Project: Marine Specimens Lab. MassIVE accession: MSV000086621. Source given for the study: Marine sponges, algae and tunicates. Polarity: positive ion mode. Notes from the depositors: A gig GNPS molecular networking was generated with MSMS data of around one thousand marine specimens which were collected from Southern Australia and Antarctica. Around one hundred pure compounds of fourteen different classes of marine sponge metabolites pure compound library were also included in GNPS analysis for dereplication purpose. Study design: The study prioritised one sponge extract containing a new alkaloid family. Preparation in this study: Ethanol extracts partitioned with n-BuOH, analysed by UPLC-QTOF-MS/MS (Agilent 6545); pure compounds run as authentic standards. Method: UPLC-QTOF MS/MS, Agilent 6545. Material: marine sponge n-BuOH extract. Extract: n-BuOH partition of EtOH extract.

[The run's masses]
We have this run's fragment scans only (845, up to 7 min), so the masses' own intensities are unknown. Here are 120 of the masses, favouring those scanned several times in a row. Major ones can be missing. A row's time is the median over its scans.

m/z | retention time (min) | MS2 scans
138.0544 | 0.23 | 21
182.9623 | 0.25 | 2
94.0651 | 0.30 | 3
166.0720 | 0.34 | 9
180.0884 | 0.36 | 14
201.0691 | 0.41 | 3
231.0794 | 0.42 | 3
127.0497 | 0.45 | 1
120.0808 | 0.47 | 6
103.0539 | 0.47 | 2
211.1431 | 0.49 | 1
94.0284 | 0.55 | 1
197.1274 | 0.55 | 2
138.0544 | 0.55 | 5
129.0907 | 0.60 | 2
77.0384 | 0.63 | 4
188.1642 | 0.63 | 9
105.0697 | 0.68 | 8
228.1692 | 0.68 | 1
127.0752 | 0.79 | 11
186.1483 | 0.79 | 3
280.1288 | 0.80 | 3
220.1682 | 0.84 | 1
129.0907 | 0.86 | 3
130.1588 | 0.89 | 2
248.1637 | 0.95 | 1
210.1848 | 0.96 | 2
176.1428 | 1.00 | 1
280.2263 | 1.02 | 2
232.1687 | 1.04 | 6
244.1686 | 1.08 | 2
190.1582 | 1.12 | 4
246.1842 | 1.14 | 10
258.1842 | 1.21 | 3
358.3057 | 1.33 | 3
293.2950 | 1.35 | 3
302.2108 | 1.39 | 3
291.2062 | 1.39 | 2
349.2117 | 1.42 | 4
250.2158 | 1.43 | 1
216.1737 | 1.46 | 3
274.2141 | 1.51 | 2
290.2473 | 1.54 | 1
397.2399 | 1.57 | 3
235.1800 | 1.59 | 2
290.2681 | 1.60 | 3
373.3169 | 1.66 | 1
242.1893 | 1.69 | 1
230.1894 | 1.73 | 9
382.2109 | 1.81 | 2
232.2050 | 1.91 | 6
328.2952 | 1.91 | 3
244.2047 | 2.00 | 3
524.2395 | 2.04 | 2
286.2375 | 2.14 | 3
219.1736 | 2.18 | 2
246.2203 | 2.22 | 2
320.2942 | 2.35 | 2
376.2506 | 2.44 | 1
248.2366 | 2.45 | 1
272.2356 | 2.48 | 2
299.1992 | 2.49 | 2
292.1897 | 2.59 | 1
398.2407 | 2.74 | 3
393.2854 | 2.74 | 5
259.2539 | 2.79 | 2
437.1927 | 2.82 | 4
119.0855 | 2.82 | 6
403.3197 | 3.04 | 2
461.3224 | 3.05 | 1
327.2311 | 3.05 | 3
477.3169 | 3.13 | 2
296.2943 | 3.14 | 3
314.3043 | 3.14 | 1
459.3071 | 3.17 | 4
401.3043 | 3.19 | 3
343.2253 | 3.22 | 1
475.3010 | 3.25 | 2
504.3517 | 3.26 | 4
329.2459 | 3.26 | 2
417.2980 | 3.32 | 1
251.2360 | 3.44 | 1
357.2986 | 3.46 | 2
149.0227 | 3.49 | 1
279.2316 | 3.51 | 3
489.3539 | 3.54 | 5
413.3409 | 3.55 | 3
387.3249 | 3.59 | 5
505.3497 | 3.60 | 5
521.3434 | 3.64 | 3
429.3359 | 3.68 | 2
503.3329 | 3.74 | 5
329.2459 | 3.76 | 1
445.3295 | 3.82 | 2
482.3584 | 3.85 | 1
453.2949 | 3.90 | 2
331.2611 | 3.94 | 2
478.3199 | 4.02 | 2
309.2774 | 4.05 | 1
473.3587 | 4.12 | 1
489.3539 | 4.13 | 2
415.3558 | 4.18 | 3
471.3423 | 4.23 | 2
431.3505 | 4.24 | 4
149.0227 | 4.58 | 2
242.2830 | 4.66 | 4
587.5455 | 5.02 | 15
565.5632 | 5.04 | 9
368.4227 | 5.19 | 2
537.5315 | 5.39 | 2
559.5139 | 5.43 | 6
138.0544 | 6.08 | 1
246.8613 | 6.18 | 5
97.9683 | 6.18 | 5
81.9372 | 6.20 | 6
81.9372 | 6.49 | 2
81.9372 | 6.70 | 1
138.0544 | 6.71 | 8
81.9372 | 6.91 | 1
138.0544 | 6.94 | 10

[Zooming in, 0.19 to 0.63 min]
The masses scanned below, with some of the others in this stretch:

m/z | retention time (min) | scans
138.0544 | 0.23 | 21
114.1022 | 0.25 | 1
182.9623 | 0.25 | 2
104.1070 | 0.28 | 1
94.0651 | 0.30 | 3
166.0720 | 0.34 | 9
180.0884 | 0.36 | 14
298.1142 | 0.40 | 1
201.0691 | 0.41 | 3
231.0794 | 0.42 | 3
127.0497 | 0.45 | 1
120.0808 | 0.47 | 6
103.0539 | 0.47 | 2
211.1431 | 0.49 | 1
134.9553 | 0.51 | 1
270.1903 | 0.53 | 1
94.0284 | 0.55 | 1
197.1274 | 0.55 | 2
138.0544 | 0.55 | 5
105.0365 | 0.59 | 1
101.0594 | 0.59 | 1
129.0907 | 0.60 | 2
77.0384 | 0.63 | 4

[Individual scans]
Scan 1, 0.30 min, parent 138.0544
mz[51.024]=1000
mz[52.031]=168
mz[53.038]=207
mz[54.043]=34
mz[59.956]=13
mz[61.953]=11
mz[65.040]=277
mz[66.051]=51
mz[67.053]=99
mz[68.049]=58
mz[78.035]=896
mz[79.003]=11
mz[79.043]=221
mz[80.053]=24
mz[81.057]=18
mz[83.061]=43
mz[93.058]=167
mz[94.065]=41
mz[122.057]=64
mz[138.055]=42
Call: The ion is C7H8NO2+. Estimated probability 1.00. Class: Pyridines and derivatives.
Peaks: 51.024: C4H3+ (loss of C3H5NO2) | 53.038: C4H5+ (loss of C3H3NO2) | 65.040: C5H5+ (loss of C2H3NO2) | 67.053: C5H7+ (loss of C2HNO2) | 68.049: C4H6N+ (loss of C3H2O2) | 78.035: C5H4N+ (loss of C2H4O2) | 94.065: C6H8N+ (loss of CO2) | 138.055: C7H8NO2+ (precursor)

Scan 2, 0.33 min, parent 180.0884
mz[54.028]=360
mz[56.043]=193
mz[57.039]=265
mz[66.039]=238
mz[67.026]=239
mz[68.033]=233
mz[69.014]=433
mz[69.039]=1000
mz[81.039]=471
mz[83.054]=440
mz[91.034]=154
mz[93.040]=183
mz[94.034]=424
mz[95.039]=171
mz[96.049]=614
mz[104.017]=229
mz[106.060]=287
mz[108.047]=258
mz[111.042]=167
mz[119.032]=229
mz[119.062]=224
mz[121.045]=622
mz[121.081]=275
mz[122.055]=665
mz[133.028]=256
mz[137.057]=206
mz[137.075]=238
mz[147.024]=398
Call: The ion is C7H10N5O+. A better scan would help confirm this. Much of the strong signal is not assigned to this ion.

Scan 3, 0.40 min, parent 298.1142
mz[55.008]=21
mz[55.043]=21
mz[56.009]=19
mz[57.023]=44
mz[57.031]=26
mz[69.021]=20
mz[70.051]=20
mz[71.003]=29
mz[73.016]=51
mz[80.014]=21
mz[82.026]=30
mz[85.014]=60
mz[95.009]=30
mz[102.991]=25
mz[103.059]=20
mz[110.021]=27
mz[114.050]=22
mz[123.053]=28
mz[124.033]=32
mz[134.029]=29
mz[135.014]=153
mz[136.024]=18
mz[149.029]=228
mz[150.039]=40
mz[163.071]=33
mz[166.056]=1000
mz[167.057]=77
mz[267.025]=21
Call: Formula: undetermined. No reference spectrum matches.

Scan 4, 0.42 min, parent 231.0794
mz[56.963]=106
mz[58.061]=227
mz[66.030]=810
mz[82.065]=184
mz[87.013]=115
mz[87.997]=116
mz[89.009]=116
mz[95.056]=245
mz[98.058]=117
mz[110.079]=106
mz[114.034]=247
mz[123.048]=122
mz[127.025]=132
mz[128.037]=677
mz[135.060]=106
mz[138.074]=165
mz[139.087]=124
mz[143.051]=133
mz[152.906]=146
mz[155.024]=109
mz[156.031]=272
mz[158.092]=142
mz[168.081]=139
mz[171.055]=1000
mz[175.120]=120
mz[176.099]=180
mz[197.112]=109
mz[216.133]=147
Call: Fragments with one fitting formula: 82.065 C5H8N+. Formula: undetermined. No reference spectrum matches.

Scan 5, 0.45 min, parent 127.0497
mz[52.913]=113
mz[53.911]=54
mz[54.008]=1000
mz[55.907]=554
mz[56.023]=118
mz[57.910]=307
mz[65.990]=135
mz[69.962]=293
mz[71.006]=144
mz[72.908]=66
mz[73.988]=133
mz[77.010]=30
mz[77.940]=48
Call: Ion formula probably C5H7N2O2+. Much of the strong signal is not assigned to this ion.

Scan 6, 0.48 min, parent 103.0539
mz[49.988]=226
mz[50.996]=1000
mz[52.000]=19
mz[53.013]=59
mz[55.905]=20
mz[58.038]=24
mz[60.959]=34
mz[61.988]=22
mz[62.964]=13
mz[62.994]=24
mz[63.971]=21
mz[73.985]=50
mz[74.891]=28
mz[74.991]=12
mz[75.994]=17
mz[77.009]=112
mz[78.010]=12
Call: The ion is C8H7+. A better scan would help confirm this. Much of the strong signal is not assigned to this ion.

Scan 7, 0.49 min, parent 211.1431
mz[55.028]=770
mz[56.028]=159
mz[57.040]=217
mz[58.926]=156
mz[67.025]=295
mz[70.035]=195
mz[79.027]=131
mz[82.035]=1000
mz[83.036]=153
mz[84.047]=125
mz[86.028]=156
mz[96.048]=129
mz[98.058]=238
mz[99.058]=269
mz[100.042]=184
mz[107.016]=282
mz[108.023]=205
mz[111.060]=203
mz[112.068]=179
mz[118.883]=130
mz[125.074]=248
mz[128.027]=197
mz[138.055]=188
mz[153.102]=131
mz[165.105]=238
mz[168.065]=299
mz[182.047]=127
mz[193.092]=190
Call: Ion formula probably C11H19N2O2+. This ion alone may not settle the call. Much of the strong signal is not assigned to this ion.

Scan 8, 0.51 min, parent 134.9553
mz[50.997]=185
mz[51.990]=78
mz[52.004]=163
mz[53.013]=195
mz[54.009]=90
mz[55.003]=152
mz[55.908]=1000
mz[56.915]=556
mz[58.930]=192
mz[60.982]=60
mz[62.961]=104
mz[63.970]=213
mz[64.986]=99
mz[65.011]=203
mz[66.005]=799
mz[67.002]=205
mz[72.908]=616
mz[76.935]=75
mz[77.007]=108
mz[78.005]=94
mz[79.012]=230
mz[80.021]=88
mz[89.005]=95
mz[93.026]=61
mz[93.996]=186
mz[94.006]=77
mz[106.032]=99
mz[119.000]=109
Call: Probably not a sample metabolite as such: iron adduct ion, FeC2H7OS+. A better scan would help confirm this. Estimated probability 0.92.

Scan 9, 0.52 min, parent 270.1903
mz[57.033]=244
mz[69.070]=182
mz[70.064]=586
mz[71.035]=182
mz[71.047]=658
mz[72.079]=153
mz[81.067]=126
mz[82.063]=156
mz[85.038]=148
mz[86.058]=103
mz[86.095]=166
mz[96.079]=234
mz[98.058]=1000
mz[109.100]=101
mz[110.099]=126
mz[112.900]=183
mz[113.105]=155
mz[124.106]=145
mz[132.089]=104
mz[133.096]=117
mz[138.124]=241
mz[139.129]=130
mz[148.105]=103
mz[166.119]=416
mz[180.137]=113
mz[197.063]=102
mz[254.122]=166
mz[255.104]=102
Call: Fragments with one fitting formula: 133.096 C5H13N2O2+, 86.095 C5H12N+, 70.064 C4H8N+, 69.070 C5H9+, 57.033 C3H5O+. Possible markers: 86.095 (leucine or isoleucine immonium), 70.064 (proline immonium). Formula: undetermined. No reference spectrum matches.

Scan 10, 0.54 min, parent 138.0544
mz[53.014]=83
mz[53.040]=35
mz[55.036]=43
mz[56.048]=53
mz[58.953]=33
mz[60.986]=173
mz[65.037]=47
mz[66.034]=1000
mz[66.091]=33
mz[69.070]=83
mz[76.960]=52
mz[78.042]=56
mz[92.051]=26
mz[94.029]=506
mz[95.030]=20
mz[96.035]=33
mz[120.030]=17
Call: The ion is C7H8NO2+. Estimated probability 1.00.
Peaks: 56.048: C3H6N+ (loss of C4H2O2) | 65.037: C5H5+ (loss of C2H3NO2) | 66.034: C4H4N+ (loss of C3H4O2) | 94.029: C5H4NO+ (loss of C2H4O)

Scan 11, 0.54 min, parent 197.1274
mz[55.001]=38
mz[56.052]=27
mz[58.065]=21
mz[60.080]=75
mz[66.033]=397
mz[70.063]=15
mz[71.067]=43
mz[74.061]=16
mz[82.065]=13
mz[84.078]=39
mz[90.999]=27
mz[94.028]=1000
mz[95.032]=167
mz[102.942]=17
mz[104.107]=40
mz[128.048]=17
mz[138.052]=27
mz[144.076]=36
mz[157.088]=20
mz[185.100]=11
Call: The ion is C10H17N2O2+. Estimated probability 0.98.
Peaks: 60.080: C3H10N+ | 66.033: C4H4N+ | 94.028: C5H4NO+ | 104.107: C5H14NO+ (loss of C5H3NO)
Ranked candidates for C10H17N2O2 [M]+: trimethyl-[2-(1H-pyrrole-2-carbonyloxy)ethyl]azanium, C[N+](C)(C)CCOC(=O)c1ccc[nH]1 (0.35) | other (0.65)

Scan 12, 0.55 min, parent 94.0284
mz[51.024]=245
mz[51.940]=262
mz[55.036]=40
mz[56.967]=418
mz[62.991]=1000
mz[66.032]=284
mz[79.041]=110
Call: Ion formula probably C5H4NO+. Possibly formed in the source. Much of the strong signal is not assigned to this ion.

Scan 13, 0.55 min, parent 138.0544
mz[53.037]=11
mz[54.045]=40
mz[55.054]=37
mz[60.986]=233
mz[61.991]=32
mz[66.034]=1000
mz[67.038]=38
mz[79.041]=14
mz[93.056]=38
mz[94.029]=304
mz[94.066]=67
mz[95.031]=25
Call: The ion is C7H8NO2+. Estimated probability 1.00.
Peaks: 66.034: C4H4N+ (loss of C3H4O2) | 94.029: C5H4NO+ (loss of C2H4O) | 94.066: C6H8N+ (loss of CO2)

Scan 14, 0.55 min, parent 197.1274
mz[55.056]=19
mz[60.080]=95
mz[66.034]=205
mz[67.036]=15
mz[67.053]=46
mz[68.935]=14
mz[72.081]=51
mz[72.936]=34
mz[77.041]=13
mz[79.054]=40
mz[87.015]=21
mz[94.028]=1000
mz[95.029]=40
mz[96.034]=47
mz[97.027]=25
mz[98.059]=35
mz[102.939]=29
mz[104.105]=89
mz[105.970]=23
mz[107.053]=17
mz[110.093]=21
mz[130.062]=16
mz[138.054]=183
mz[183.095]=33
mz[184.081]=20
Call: The ion is C10H17N2O2+. Estimated probability 0.98.
Peaks: 60.080: C3H10N+ | 66.034: C4H4N+ | 67.053: C5H7+ | 72.081: C4H10N+ | 79.054: C6H7+ | 94.028: C5H4NO+ | 138.054: C7H8NO2+ (loss of C3H9N)
Ranked candidates for C10H17N2O2 [M]+: trimethyl-[2-(1H-pyrrole-2-carbonyloxy)ethyl]azanium, C[N+](C)(C)CCOC(=O)c1ccc[nH]1 (0.35) | other (0.65)

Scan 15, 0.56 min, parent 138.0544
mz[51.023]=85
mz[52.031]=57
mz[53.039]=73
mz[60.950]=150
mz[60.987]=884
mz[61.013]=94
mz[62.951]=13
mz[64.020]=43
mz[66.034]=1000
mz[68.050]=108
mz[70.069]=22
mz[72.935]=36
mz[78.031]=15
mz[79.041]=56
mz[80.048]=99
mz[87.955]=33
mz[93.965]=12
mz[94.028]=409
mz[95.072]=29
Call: The ion is C7H8NO2+. Estimated probability 1.00.
Peaks: 51.023: C4H3+ (loss of C3H5NO2) | 53.039: C4H5+ (loss of C3H3NO2) | 66.034: C4H4N+ (loss of C3H4O2) | 68.050: C4H6N+ (loss of C3H2O2) | 80.048: C5H6N+ (loss of C2H2O2) | 94.028: C5H4NO+ (loss of C2H4O)

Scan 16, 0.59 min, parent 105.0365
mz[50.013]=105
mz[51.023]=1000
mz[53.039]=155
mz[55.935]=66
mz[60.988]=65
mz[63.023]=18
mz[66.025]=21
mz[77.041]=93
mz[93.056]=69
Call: Ion formula probably C4H9OS+. Estimated probability 0.54.
Peaks: 51.023: C4H3+ | 53.039: C4H5+ | 77.041: C3H9S+ (loss of CO)
Ranked candidates for C4H8OS [M+H]+: 1-methylthio-2-propanone, CSCC(C)=O (0.15) | 1-sulfanylcyclobutan-1-ol, OC1(S)CCC1 (0.06) | 1-(sulfanylmethyl)cyclopropan-1-ol, OC1(CS)CC1 (0.05) | 1-methoxypropane-2-thione, COCC(C)=S (0.04) | S-Ethyl ethanethioate, CCSC(C)=O (0.03) | other (0.67)

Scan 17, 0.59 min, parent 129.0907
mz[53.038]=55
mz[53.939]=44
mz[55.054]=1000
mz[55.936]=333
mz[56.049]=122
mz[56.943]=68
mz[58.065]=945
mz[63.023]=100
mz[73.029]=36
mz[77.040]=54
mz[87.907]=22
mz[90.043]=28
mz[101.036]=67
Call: Likely formula C7H12O2 ([M+H]+, ion C7H13O2+). Much of the strong signal is not assigned to this ion.

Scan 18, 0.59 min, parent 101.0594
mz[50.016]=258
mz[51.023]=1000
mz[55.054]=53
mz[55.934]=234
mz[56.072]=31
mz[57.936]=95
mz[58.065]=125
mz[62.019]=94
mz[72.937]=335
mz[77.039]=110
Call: Likely formula C5H8O2 ([M+H]+, ion C5H9O2+). Estimated probability 0.95.
Peaks: 51.023: C4H3+ | 55.054: C4H7+ (loss of CH2O2)
Ranked candidates for C5H8O2 [M+H]+: Gamma-Valerolactone, CC1CCC(=O)O1 (0.05) | 3,3-Dimethylacrylic acid, CC(C)=CC(=O)O (0.04) | Tiglic acid, CC=C(C)C(=O)O (0.04) | other (0.87)

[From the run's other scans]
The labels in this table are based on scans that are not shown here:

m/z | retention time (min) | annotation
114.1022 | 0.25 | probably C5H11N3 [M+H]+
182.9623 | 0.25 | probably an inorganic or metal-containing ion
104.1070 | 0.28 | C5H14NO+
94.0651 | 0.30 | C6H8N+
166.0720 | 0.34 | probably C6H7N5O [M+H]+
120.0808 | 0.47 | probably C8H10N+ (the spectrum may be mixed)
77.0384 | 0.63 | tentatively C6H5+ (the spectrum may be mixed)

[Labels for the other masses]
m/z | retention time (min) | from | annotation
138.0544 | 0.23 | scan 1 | C7H8NO2+
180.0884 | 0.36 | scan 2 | probably C7H10N5O+ (the spectrum may be mixed)
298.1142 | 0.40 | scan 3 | unknown
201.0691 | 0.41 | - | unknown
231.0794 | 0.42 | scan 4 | unknown
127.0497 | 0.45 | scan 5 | tentatively C5H7N2O2+ (the spectrum may be mixed)
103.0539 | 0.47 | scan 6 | probably C8H7+ (the spectrum may be mixed)
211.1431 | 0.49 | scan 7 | tentatively C11H19N2O2+ (the spectrum may be mixed)
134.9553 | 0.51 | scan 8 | probably an iron adduct ion
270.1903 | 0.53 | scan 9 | unknown
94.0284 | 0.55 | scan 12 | tentatively C5H4NO+ (the spectrum may be mixed)
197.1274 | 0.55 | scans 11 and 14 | C10H17N2O2+
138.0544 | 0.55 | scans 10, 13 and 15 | C7H8NO2+
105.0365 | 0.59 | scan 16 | tentatively C4H9OS+
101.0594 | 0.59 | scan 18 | probably C5H8O2 [M+H]+
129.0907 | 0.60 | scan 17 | probably C7H12O2 [M+H]+ (the spectrum may be mixed)